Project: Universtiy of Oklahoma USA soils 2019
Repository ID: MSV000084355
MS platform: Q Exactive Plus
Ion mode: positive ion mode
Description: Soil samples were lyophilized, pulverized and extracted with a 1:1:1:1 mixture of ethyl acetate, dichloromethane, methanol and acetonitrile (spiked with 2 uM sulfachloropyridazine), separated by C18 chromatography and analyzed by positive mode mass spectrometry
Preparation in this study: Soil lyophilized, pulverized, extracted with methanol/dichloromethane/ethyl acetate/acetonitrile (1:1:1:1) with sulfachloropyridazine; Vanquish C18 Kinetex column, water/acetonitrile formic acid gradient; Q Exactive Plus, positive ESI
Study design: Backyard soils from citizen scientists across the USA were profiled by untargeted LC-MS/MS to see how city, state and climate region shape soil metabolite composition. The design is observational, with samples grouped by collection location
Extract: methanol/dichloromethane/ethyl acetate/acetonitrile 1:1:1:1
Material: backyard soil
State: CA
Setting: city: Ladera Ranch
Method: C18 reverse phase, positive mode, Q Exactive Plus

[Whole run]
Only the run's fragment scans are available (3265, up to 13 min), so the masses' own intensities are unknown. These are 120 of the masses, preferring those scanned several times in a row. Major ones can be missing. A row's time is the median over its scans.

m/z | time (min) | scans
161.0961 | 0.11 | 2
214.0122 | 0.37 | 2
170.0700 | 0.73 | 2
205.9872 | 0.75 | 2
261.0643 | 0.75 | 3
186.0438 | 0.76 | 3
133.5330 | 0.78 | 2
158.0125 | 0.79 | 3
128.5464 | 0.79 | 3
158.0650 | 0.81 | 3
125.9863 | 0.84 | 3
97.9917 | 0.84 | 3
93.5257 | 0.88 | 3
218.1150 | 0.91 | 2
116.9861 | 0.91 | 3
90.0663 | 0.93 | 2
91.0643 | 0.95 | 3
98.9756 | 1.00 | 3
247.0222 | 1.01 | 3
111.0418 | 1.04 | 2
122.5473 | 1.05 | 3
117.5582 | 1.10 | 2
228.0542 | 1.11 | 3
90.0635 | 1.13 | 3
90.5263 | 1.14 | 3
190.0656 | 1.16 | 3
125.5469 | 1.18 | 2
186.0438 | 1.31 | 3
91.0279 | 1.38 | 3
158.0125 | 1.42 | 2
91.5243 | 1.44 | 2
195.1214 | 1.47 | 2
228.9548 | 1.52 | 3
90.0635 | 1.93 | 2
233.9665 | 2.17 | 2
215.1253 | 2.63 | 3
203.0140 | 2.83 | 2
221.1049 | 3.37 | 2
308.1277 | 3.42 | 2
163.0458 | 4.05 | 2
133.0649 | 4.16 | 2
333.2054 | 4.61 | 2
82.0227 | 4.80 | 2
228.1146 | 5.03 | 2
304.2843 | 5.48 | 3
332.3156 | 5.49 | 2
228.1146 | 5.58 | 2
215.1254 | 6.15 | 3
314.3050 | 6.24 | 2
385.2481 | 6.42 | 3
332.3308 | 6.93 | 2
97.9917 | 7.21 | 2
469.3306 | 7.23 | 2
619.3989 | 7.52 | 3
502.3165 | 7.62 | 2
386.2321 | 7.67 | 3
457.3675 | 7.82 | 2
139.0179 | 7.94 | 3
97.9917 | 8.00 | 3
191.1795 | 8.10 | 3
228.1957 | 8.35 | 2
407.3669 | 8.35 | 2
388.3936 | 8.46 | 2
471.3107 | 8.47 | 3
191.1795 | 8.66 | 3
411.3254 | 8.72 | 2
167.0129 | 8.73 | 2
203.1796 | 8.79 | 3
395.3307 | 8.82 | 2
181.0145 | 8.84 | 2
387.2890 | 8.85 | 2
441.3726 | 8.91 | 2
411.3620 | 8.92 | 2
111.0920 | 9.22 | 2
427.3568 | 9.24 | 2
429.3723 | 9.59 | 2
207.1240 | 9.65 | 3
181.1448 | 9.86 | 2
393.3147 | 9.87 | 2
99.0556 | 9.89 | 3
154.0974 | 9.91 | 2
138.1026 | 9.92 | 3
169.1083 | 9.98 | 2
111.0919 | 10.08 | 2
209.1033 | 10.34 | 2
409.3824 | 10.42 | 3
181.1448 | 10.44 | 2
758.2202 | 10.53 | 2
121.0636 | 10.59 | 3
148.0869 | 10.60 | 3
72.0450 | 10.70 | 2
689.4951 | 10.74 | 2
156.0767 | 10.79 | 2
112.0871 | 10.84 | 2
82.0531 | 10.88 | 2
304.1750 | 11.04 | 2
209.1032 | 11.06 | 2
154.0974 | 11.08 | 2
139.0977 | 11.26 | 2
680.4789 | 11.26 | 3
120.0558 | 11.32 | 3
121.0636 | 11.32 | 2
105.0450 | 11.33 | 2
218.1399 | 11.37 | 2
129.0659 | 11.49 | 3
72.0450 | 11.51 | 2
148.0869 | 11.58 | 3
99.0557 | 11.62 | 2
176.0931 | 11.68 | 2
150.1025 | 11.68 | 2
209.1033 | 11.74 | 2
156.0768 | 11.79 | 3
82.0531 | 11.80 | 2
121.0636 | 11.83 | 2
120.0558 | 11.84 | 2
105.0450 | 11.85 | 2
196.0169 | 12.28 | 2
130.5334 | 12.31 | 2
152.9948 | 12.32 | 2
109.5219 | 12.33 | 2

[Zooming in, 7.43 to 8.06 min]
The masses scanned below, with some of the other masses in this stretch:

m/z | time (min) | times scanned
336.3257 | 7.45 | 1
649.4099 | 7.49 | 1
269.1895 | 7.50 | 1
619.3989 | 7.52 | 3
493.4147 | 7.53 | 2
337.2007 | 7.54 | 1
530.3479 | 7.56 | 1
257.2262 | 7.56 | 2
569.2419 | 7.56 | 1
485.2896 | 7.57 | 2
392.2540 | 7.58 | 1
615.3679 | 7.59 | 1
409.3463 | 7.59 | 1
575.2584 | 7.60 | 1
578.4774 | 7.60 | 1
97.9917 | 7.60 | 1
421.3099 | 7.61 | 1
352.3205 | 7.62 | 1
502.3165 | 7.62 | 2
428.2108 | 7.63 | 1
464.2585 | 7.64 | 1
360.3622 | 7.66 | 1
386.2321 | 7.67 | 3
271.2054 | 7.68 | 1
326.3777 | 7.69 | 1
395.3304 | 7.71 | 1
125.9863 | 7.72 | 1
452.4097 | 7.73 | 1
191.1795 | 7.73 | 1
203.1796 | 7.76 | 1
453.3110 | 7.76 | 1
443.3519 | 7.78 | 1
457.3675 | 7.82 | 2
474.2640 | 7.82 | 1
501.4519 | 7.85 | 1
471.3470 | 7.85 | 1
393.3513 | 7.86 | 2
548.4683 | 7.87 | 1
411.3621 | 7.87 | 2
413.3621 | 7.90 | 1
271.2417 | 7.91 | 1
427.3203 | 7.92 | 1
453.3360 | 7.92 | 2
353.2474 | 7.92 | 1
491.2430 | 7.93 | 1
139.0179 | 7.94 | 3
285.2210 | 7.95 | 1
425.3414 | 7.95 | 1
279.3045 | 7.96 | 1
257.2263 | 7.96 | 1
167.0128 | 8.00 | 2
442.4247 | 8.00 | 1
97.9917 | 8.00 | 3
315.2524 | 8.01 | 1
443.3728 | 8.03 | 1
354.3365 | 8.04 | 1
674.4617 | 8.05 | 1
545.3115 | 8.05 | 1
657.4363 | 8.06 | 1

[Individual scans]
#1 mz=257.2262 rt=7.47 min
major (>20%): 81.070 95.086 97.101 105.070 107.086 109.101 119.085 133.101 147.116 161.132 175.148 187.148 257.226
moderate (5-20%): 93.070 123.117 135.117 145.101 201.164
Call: Ion formula C19H29+; adduct and structure open.
Annotated peaks:
81.070: C6H9+ loss of C13H20
93.070: C7H9+ loss of C12H20
95.086: C7H11+ loss of C12H18
97.101: C7H13+ loss of C12H16
105.070: C8H9+ loss of C11H20
107.086: C8H11+ loss of C11H18
109.101: C8H13+ loss of C11H16
119.085: C9H11+ loss of C10H18
123.117: C9H15+ loss of C10H14
133.101: C10H13+ loss of C9H16
135.117: C10H15+ loss of C9H14
145.101: C11H13+ loss of C8H16
147.116: C11H15+ loss of C8H14
161.132: C12H17+ loss of C7H12
175.148: C13H19+ loss of C6H10
187.148: C14H19+ loss of C5H10
201.164: C15H21+ loss of C4H8
257.226: precursor

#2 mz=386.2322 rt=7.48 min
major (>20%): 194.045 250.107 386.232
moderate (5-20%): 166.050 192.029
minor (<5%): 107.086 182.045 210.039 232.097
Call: C23H32NO4+; most likely C23H31NO4 as [M+H]+. No structure assigned.
Annotated peaks:
166.050: C8H8NO3+
192.029: C9H6NO4+ loss of C14H26
194.045: C9H8NO4+ loss of C14H24
250.107: C13H16NO4+ loss of C10H16
386.232: precursor

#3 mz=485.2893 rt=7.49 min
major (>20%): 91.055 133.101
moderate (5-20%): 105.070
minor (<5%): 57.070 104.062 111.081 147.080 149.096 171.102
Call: [M+H]+ of C29H40O6; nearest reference C1(CCC)OC(c2ccc(CCC)cc2)OC2C(C(O)CO)OC(c3ccc(CCC)cc3)OC12, or a close isomer. (Benzenoids > Benzene and substituted derivatives).
Annotated peaks:
91.055: C7H7+
105.070: C8H9+
111.081: C7H11O+
133.101: C10H13+
147.080: C10H11O+
149.096: C10H13O+

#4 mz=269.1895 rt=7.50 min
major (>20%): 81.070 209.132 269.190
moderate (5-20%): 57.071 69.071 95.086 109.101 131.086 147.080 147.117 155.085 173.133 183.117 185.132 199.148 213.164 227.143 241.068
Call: Ion formula C19H25O+; adduct and structure open.
Annotated peaks:
57.071: C4H9+
69.071: C5H9+
81.070: C6H9+ loss of C13H16O
95.086: C7H11+ loss of C12H14O
109.101: C8H13+ loss of C11H12O
131.086: C10H11+ loss of C9H14O
147.080: C10H11O+ loss of C9H14
147.117: C11H15+ loss of C8H10O
155.085: C12H11+ loss of C7H14O
173.133: C13H17+ loss of C6H8O
183.117: C14H15+ loss of C5H10O
185.132: C14H17+ loss of C5H8O
199.148: C15H19+ loss of C4H6O
209.132: C16H17+ loss of C3H8O
213.164: C16H21+ loss of C3H4O
227.143: C16H19O+ loss of C3H6
269.190: precursor

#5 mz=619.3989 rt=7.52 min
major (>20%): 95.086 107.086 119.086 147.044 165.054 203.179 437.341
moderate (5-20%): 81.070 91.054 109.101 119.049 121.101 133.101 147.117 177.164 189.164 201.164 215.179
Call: Tentatively 3-O-cis-Coumaroylmaslinic acid, CC1(C)CCC2(C(=O)O)CCC3(C)C(=CCC4C5(C)CC(O)C(OC(=O)C=Cc6ccc(O)cc6)C(C)(C)C5CCC43C)C2C1 or a related isomer (C39H54O6, [M+H]+). Class: Prenol lipids.
Candidates for C39H54O6 [M+H]+, with the chance of each:
12% 3-O-cis-Coumaroylmaslinic acid, CC1(C)CCC2(C(=O)O)CCC3(C)C(=CCC4C5(C)CC(O)C(OC(=O)C=Cc6ccc(O)cc6)C(C)(C)C5CCC43C)C2C1
7% CC1CCC2(C(=O)O)CCC3(C)C(=CCC4C5(C)CC(O)C(OC(=O)C=Cc6ccc(O)cc6)C(C)(C)C5CCC43C)C2C1C
3% coumaroylhederagenin, CC1(C)CCC2(C(=O)O)CCC3(C)C(=CCC4C5(C)CCC(O)C(C)(COC(=O)C=Cc6ccc(O)cc6)C5CCC43C)C2C1
78% something else
Annotated peaks:
81.070: C6H9+
91.054: C7H7+
95.086: C7H11+
107.086: C8H11+
109.101: C8H13+
119.049: C8H7O+
119.086: C9H11+
121.101: C9H13+
133.101: C10H13+
147.044: C9H7O2+
147.117: C11H15+
165.054: C9H9O3+
177.164: C13H21+
189.164: C14H21+
201.164: C15H21+
203.179: C15H23+
215.179: C16H23+
437.341: C30H45O2+ loss of C9H10O4

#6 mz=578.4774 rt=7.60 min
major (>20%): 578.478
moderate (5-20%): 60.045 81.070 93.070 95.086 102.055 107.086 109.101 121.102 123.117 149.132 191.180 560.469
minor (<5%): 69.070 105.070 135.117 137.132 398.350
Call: Tentatively CC1(C)CCCC2(C)C1CCC1(C)C2CCC2C3(C)CCC(C(CO)CC(O)C(O)C(O)C(O)CN)C3CCC21C or a related isomer (C35H63NO5, [M+H]+).
Candidates for C35H63NO5 [M+H]+, with the chance of each:
35% CC1(C)CCCC2(C)C1CCC1(C)C2CCC2C3(C)CCC(C(CO)CC(O)C(O)C(O)C(O)CN)C3CCC21C
8% 35-Amino-30,31,32,33,34-bacteriohopanepentol, CC(C(O)C(O)C(O)C(O)C(O)CN)C1CCC2(C)C1CCC1(C)C2CCC2C3(C)CCCC(C)(C)C3CCC21C
57% something else
Annotated peaks:
60.045: C2H6NO+
69.070: C5H9+
81.070: C6H9+
93.070: C7H9+
95.086: C7H11+
102.055: C4H8NO2+
105.070: C8H9+
107.086: C8H11+
109.101: C8H13+
121.102: C9H13+
123.117: C9H15+
135.117: C10H15+
137.132: C10H17+
149.132: C11H17+
191.180: C14H23+
560.469: C35H62NO4+ loss of H2O
578.478: precursor

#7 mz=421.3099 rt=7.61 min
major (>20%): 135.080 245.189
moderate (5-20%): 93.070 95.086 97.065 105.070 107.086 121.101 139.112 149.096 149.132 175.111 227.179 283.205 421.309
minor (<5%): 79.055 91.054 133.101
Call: Tentative composition C29H41O2+.
Annotated peaks:
79.055: C6H7+
91.054: C7H7+
93.070: C7H9+
95.086: C7H11+
97.065: C6H9O+
105.070: C8H9+
107.086: C8H11+
121.101: C9H13+
133.101: C10H13+
135.080: C9H11O+
139.112: C9H15O+
149.096: C10H13O+
149.132: C11H17+
175.111: C12H15O+
227.179: C17H23+ loss of C12H18O2
245.189: C17H25O+ loss of C12H16O
283.205: C20H27O+ loss of C9H14O
421.309: precursor

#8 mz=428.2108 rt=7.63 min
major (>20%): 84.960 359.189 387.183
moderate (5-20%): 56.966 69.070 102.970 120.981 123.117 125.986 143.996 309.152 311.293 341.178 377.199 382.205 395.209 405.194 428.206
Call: Neutral losses: CH2O2 to 382.205. By mass alone: 123.117 C9H15+, 69.070 C5H9+.

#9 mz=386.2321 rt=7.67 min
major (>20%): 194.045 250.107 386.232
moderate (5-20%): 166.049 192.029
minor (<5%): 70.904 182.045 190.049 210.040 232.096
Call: Tentative composition C23H32NO4+.
Annotated peaks:
166.049: C8H8NO3+
192.029: C9H6NO4+ loss of C14H26
194.045: C9H8NO4+ loss of C14H24
250.107: C13H16NO4+ loss of C10H16
386.232: precursor

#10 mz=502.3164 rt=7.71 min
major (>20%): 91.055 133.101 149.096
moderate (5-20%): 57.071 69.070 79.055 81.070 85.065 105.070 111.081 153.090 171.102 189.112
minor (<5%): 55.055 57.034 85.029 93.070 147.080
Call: This mass peaks at the same time as that of scan 3, and the two masses fit one molecule, C29H40O6, as [M+H]+ there and [M+NH4]+ here. Level 3: C29H40O6 | [M+NH4]+ | CCCc1ccc(C2OC(C(O)CO)C3OC(c4ccc(CCC)cc4)OC(CCC)C3O2)cc1 or isomer. Belongs to Benzenoids / Benzene and substituted derivatives.
Annotated peaks:
79.055: C6H7+
85.065: C5H9O+
91.055: C7H7+
105.070: C8H9+
133.101: C10H13+
147.080: C10H11O+
149.096: C10H13O+
153.090: C9H13O2+
171.102: C9H15O3+
189.112: C9H17O4+

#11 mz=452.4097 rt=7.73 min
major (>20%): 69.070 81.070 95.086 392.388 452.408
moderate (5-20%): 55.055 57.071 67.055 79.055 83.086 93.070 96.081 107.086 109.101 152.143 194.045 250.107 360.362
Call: C28H54NO3+; most likely C28H53NO3 as [M+H]+. No structure assigned.
Annotated peaks:
55.055: C4H7+
57.071: C4H9+
67.055: C5H7+
69.070: C5H9+
79.055: C6H7+
81.070: C6H9+
83.086: C6H11+
93.070: C7H9+
95.086: C7H11+
96.081: C6H10N+
107.086: C8H11+
109.101: C8H13+
152.143: C10H18N+
360.362: C25H46N+ loss of C3H8O3
392.388: C26H50NO+ loss of C2H4O2
452.408: precursor

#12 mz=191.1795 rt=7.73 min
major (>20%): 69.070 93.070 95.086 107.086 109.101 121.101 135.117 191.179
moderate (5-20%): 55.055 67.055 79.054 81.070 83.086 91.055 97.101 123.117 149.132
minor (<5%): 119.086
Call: Ion formula C14H23+; adduct and structure open.
Annotated peaks:
55.055: C4H7+ loss of C10H16
67.055: C5H7+ loss of C9H16
69.070: C5H9+ loss of C9H14
79.054: C6H7+ loss of C8H16
81.070: C6H9+ loss of C8H14
83.086: C6H11+ loss of C8H12
91.055: C7H7+ loss of C7H16
93.070: C7H9+ loss of C7H14
95.086: C7H11+ loss of C7H12
97.101: C7H13+ loss of C7H10
107.086: C8H11+ loss of C6H12
109.101: C8H13+ loss of C6H10
119.086: C9H11+ loss of C5H12
121.101: C9H13+ loss of C5H10
123.117: C9H15+ loss of C5H8
135.117: C10H15+ loss of C4H8
149.132: C11H17+ loss of C3H6
191.179: precursor

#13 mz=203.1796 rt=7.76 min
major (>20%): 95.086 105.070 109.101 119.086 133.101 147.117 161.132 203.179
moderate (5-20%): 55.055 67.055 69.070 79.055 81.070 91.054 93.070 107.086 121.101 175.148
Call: Ion formula C15H23+; adduct and structure open.
Annotated peaks:
55.055: C4H7+ loss of C11H16
67.055: C5H7+ loss of C10H16
69.070: C5H9+ loss of C10H14
79.055: C6H7+ loss of C9H16
81.070: C6H9+ loss of C9H14
91.054: C7H7+ loss of C8H16
93.070: C7H9+ loss of C8H14
95.086: C7H11+ loss of C8H12
105.070: C8H9+ loss of C7H14
107.086: C8H11+ loss of C7H12
109.101: C8H13+ loss of C7H10
119.086: C9H11+ loss of C6H12
121.101: C9H13+ loss of C6H10
133.101: C10H13+ loss of C5H10
147.117: C11H15+ loss of C4H8
161.132: C12H17+ loss of C3H6
175.148: C13H19+ loss of C2H4
203.179: precursor

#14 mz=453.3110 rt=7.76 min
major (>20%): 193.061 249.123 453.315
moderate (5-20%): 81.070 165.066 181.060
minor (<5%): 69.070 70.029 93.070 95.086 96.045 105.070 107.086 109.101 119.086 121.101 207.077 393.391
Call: Tentative composition C28H41N2O3+.
Annotated peaks:
81.070: C6H9+
95.086: C7H11+
165.066: C8H9N2O2+
181.060: C8H9N2O3+
193.061: C9H9N2O3+
249.123: C13H17N2O3+
453.315: precursor

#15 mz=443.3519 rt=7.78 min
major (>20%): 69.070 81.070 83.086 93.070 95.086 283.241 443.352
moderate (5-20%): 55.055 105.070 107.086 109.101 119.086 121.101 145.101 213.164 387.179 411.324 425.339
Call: Ion formula C29H47O3+; adduct and structure open.
Annotated peaks:
55.055: C4H7+
69.070: C5H9+
81.070: C6H9+
83.086: C6H11+
93.070: C7H9+
95.086: C7H11+
105.070: C8H9+
107.086: C8H11+
109.101: C8H13+
119.086: C9H11+
121.101: C9H13+
145.101: C11H13+
213.164: C16H21+
443.352: precursor

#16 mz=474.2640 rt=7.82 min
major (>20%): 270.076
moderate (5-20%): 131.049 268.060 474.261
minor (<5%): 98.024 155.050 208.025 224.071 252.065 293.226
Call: Candidate ion formulas, none certain: C30H36NO4+, score 0.82. Top candidate: [M+H]+ of C30H35NO4. If C30H36NO4+: fragment formulas: 270.076 C15H12NO4+, 268.060 C15H10NO4+, 131.049 C9H7O+.

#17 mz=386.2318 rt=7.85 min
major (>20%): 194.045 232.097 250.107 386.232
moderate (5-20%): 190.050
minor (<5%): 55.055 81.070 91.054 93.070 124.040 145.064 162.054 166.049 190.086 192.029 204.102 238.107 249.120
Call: Tentative composition C23H32NO4+.
Annotated peaks:
166.049: C8H8NO3+
190.050: C10H8NO3+ loss of C13H24O
192.029: C9H6NO4+ loss of C14H26
194.045: C9H8NO4+ loss of C14H24
232.097: C13H14NO3+ loss of C10H18O
250.107: C13H16NO4+ loss of C10H16
386.232: precursor

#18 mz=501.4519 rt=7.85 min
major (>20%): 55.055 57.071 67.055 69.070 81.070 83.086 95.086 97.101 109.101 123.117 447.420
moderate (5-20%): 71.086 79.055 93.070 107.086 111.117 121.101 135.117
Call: C30H61O5+; most likely C30H60O5 as [M+H]+. No structure assigned.
Candidates for C30H60O5 [M+H]+, with the chance of each:
6% 15,28,30-trihydroxytriacontanoic acid, O=C(O)CCCCCCCCCCCCCC(O)CCCCCCCCCCCCC(O)CCO
4% 2-[2,2,3,3-tetrakis(2-hydroxyethyl)cycloicosyl]ethanol, OCCC1CCCCCCCCCCCCCCCCCC(CCO)(CCO)C1(CCO)CCO
90% something else
Annotated peaks:
55.055: C4H7+
57.071: C4H9+
67.055: C5H7+
69.070: C5H9+
71.086: C5H11+
79.055: C6H7+
81.070: C6H9+
83.086: C6H11+
93.070: C7H9+
95.086: C7H11+
97.101: C7H13+
107.086: C8H11+
109.101: C8H13+
111.117: C8H15+
121.101: C9H13+
123.117: C9H15+
135.117: C10H15+
447.420: C30H55O2+ loss of 3 H2O

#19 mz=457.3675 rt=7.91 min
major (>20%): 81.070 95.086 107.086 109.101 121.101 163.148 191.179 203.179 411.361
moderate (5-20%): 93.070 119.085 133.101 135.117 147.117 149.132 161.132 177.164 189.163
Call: C30H49O3+; most likely C30H48O3 as [M+H]+. No structure assigned. Class: Prenol lipids.
Annotated peaks:
81.070: C6H9+
93.070: C7H9+
95.086: C7H11+
107.086: C8H11+
109.101: C8H13+
119.085: C9H11+
121.101: C9H13+
133.101: C10H13+
135.117: C10H15+
147.117: C11H15+
149.132: C11H17+
161.132: C12H17+
163.148: C12H19+
177.164: C13H21+
189.163: C14H21+
191.179: C14H23+
203.179: C15H23+
411.361: C29H47O+ loss of CH2O2

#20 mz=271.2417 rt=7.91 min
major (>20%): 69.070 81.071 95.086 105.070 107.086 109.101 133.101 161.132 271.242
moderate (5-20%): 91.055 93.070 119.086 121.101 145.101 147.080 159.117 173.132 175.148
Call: Ion formula C20H31+; adduct and structure open.
Annotated peaks:
69.070: C5H9+
81.071: C6H9+ loss of C14H22
91.055: C7H7+ loss of C13H24
93.070: C7H9+ loss of C13H22
95.086: C7H11+ loss of C13H20
105.070: C8H9+ loss of C12H22
107.086: C8H11+ loss of C12H20
109.101: C8H13+ loss of C12H18
119.086: C9H11+ loss of C11H20
121.101: C9H13+ loss of C11H18
133.101: C10H13+ loss of C10H18
145.101: C11H13+ loss of C9H18
159.117: C12H15+ loss of C8H16
161.132: C12H17+ loss of C8H14
173.132: C13H17+ loss of C7H14
175.148: C13H19+ loss of C7H12
271.242: precursor

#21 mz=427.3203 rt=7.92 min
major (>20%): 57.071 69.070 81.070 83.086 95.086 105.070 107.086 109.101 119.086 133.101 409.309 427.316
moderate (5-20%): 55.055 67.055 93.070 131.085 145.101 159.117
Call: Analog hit: enoxolone | CC1(C(=O)O)CCC2(C)CCC3(C)C(=CC(=O)C4C5(C)CCC(O)C(C)(C)C5CCC43C)C2C1 | [M+H-H2O]+ | delta -26.0157 | -C2H2. That gives C28H43O3+. The formula is firmer than the structure.
Annotated peaks:
55.055: C4H7+
57.071: C4H9+
67.055: C5H7+
69.070: C5H9+
81.070: C6H9+
83.086: C6H11+
93.070: C7H9+
95.086: C7H11+
105.070: C8H9+
107.086: C8H11+
109.101: C8H13+
119.086: C9H11+
131.085: C10H11+
133.101: C10H13+
145.101: C11H13+
159.117: C12H15+
409.309: C28H41O2+ loss of H2O
427.316: precursor

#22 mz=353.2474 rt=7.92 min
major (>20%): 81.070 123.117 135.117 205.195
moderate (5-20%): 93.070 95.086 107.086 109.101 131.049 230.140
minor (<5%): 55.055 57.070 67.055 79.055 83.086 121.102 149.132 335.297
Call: C24H33O2+; most likely C24H32O2 as [M+H]+. No structure assigned.
Candidates for C24H32O2 [M+H]+, with the chance of each:
6% CC1CCC2C(C)(C)C3CC12CCC3(C)OC(=O)C=Cc1ccccc1
6% CC1=CCCC2(C)CCC(C(C)C)C(OC(=O)C=Cc3ccccc3)C12
88% something else
Annotated peaks:
57.070: C4H9+
67.055: C5H7+
79.055: C6H7+
81.070: C6H9+
93.070: C7H9+
95.086: C7H11+
107.086: C8H11+
109.101: C8H13+
123.117: C9H15+
131.049: C9H7O+
135.117: C10H15+
205.195: C15H25+ loss of C9H8O2

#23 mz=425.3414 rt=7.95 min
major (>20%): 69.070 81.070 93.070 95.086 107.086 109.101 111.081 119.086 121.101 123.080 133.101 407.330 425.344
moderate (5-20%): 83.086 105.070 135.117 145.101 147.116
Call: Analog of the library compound (CC(=CCCC(C)C1CCC2(C)C3=CCC4C(C)(C)C(=O)CCC4(C)C3CCC12C)C(=O)O); mass difference -30.0106, -CH2O. Ion C29H45O2+, neutral C29H44O2. Treat the relationship as a lead only.
Annotated peaks:
69.070: C5H9+
81.070: C6H9+
83.086: C6H11+
93.070: C7H9+
95.086: C7H11+
105.070: C8H9+
107.086: C8H11+
109.101: C8H13+
111.081: C7H11O+
119.086: C9H11+
121.101: C9H13+
123.080: C8H11O+
133.101: C10H13+
135.117: C10H15+
145.101: C11H13+
147.116: C11H15+
407.330: C29H43O+ loss of H2O
425.344: precursor

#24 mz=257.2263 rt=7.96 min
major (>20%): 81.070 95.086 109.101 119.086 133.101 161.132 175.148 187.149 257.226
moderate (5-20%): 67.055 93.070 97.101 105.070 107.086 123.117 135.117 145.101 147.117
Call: Ion formula C19H29+; adduct and structure open.
Candidates, with the chance of each:
16% Androstane-3,17-diol, CC12CCC3C(CCC4CC(O)CCC43C)C1CCC2O as [M+H-2H2O]+
9% CC12CCCC1C1CC=C3CC(O)CCC3(C)C1CC2 as [M+H-H2O]+
9% CC12CCCC=C1CCC1C2CCC2(C)C(O)CCC12 as [M+H-H2O]+
66% something else
Annotated peaks:
67.055: C5H7+ loss of C14H22
81.070: C6H9+ loss of C13H20
93.070: C7H9+ loss of C12H20
95.086: C7H11+ loss of C12H18
97.101: C7H13+ loss of C12H16
105.070: C8H9+ loss of C11H20
107.086: C8H11+ loss of C11H18
109.101: C8H13+ loss of C11H16
119.086: C9H11+ loss of C10H18
123.117: C9H15+ loss of C10H14
133.101: C10H13+ loss of C9H16
135.117: C10H15+ loss of C9H14
145.101: C11H13+ loss of C8H16
147.117: C11H15+ loss of C8H14
161.132: C12H17+ loss of C7H12
175.148: C13H19+ loss of C6H10
187.149: C14H19+ loss of C5H10
257.226: precursor

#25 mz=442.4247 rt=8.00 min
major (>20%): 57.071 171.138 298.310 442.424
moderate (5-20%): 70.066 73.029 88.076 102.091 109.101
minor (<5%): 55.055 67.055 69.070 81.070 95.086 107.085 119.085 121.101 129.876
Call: Ion formula C27H56NO3+; adduct and structure open. Class: Fatty Acyls.
Annotated peaks:
55.055: C4H7+
57.071: C4H9+
70.066: C4H8N+
73.029: C3H5O2+
81.070: C6H9+
88.076: C4H10NO+
95.086: C7H11+
102.091: C5H12NO+
109.101: C8H13+
119.085: C9H11+
171.138: C10H19O2+
298.310: C19H40NO+ loss of C8H16O2
442.424: precursor

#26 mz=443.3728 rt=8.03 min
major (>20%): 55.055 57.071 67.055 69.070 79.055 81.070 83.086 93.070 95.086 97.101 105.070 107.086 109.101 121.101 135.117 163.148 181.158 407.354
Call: Tentative composition C26H51O5+.
Annotated peaks:
55.055: C4H7+
57.071: C4H9+
67.055: C5H7+
69.070: C5H9+
79.055: C6H7+
81.070: C6H9+
83.086: C6H11+
93.070: C7H9+
95.086: C7H11+
97.101: C7H13+
105.070: C8H9+
107.086: C8H11+
109.101: C8H13+
121.101: C9H13+
135.117: C10H15+
163.148: C12H19+
181.158: C12H21O+
407.354: C26H47O3+ loss of 2 H2O

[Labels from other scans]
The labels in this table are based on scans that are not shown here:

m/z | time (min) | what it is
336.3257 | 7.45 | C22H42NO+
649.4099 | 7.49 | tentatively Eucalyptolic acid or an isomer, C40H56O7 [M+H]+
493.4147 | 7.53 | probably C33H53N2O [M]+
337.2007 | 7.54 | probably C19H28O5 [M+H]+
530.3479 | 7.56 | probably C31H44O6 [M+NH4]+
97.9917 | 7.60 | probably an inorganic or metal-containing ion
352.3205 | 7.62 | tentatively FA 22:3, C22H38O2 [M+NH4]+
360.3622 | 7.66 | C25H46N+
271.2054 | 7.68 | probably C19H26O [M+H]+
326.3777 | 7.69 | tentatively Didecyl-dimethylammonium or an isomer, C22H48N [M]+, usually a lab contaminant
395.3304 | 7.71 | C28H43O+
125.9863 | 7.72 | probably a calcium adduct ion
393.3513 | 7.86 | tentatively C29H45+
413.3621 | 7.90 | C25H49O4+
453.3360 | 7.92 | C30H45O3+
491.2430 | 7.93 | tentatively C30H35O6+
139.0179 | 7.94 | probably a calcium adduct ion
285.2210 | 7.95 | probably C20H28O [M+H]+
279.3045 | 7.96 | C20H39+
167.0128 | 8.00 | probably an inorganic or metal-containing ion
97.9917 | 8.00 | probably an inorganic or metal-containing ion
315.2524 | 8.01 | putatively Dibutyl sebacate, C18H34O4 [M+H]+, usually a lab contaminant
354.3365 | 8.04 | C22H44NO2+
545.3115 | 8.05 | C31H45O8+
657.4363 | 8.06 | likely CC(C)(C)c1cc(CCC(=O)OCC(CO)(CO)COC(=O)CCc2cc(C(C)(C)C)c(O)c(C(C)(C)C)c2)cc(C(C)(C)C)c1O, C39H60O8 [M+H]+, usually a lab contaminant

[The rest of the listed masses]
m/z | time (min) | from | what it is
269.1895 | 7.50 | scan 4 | C19H25O+
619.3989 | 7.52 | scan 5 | tentatively 3-O-cis-Coumaroylmaslinic acid or an isomer, C39H54O6 [M+H]+
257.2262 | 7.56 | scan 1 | C19H29+
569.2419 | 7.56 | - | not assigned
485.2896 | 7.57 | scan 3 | tentatively CCCc1ccc(C2OC(C(O)CO)C3OC(c4ccc(CCC)cc4)OC(CCC)C3O2)cc1 or an isomer, C29H40O6 [M+H]+
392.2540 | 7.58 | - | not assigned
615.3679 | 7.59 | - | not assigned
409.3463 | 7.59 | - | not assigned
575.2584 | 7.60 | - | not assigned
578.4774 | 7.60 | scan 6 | tentatively CC1(C)CCCC2(C)C1CCC1(C)C2CCC2C3(C)CCC(C(CO)CC(O)C(O)C(O)C(O)CN)C3CCC21C or an isomer, C35H63NO5 [M+H]+
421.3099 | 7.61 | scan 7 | tentatively C29H41O2+
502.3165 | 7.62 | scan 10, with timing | probably [M+NH4]+ of the molecule that gives 485.2896 (C29H40O6)
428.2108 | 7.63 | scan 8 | not assigned
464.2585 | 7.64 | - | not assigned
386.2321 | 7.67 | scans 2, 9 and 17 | probably C23H31NO4 [M+H]+
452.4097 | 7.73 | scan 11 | probably C28H53NO3 [M+H]+
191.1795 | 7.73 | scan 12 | C14H23+
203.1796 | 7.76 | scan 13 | C15H23+
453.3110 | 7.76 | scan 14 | tentatively C28H41N2O3+
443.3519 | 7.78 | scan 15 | C29H47O3+
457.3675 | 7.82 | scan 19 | probably C30H48O3 [M+H]+
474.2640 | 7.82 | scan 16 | not assigned
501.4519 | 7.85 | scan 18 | probably C30H60O5 [M+H]+
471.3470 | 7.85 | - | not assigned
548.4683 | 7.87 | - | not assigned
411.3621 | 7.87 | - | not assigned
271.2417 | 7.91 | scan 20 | C20H31+
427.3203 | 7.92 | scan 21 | C28H43O3+
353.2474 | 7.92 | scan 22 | probably C24H32O2 [M+H]+
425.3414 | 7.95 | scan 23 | C29H45O2+
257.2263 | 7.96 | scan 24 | C19H29+
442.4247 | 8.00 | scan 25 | C27H56NO3+
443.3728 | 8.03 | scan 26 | tentatively C26H51O5+
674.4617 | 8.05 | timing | probably [M+NH4]+ of the molecule that gives 657.4363 (C39H60O8), usually a lab contaminant

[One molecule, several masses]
- At 7.57 min, 2 masses probably come from one molecule, tentatively CCCc1ccc(C2OC(C(O)CO)C3OC(c4ccc(CCC)cc4)OC(CCC)C3O2)cc1 or an isomer (C29H40O6): 485.2896 [M+H]+ and 502.3165 [M+NH4]+.
- At 8.06 min, 2 masses probably come from one molecule, likely CC(C)(C)c1cc(CCC(=O)OCC(CO)(CO)COC(=O)CCc2cc(C(C)(C)C)c(O)c(C(C)(C)C)c2)cc(C(C)(C)C)c1O (C39H60O8), usually a lab contaminant: 657.4363 [M+H]+ and 674.4617 [M+NH4]+.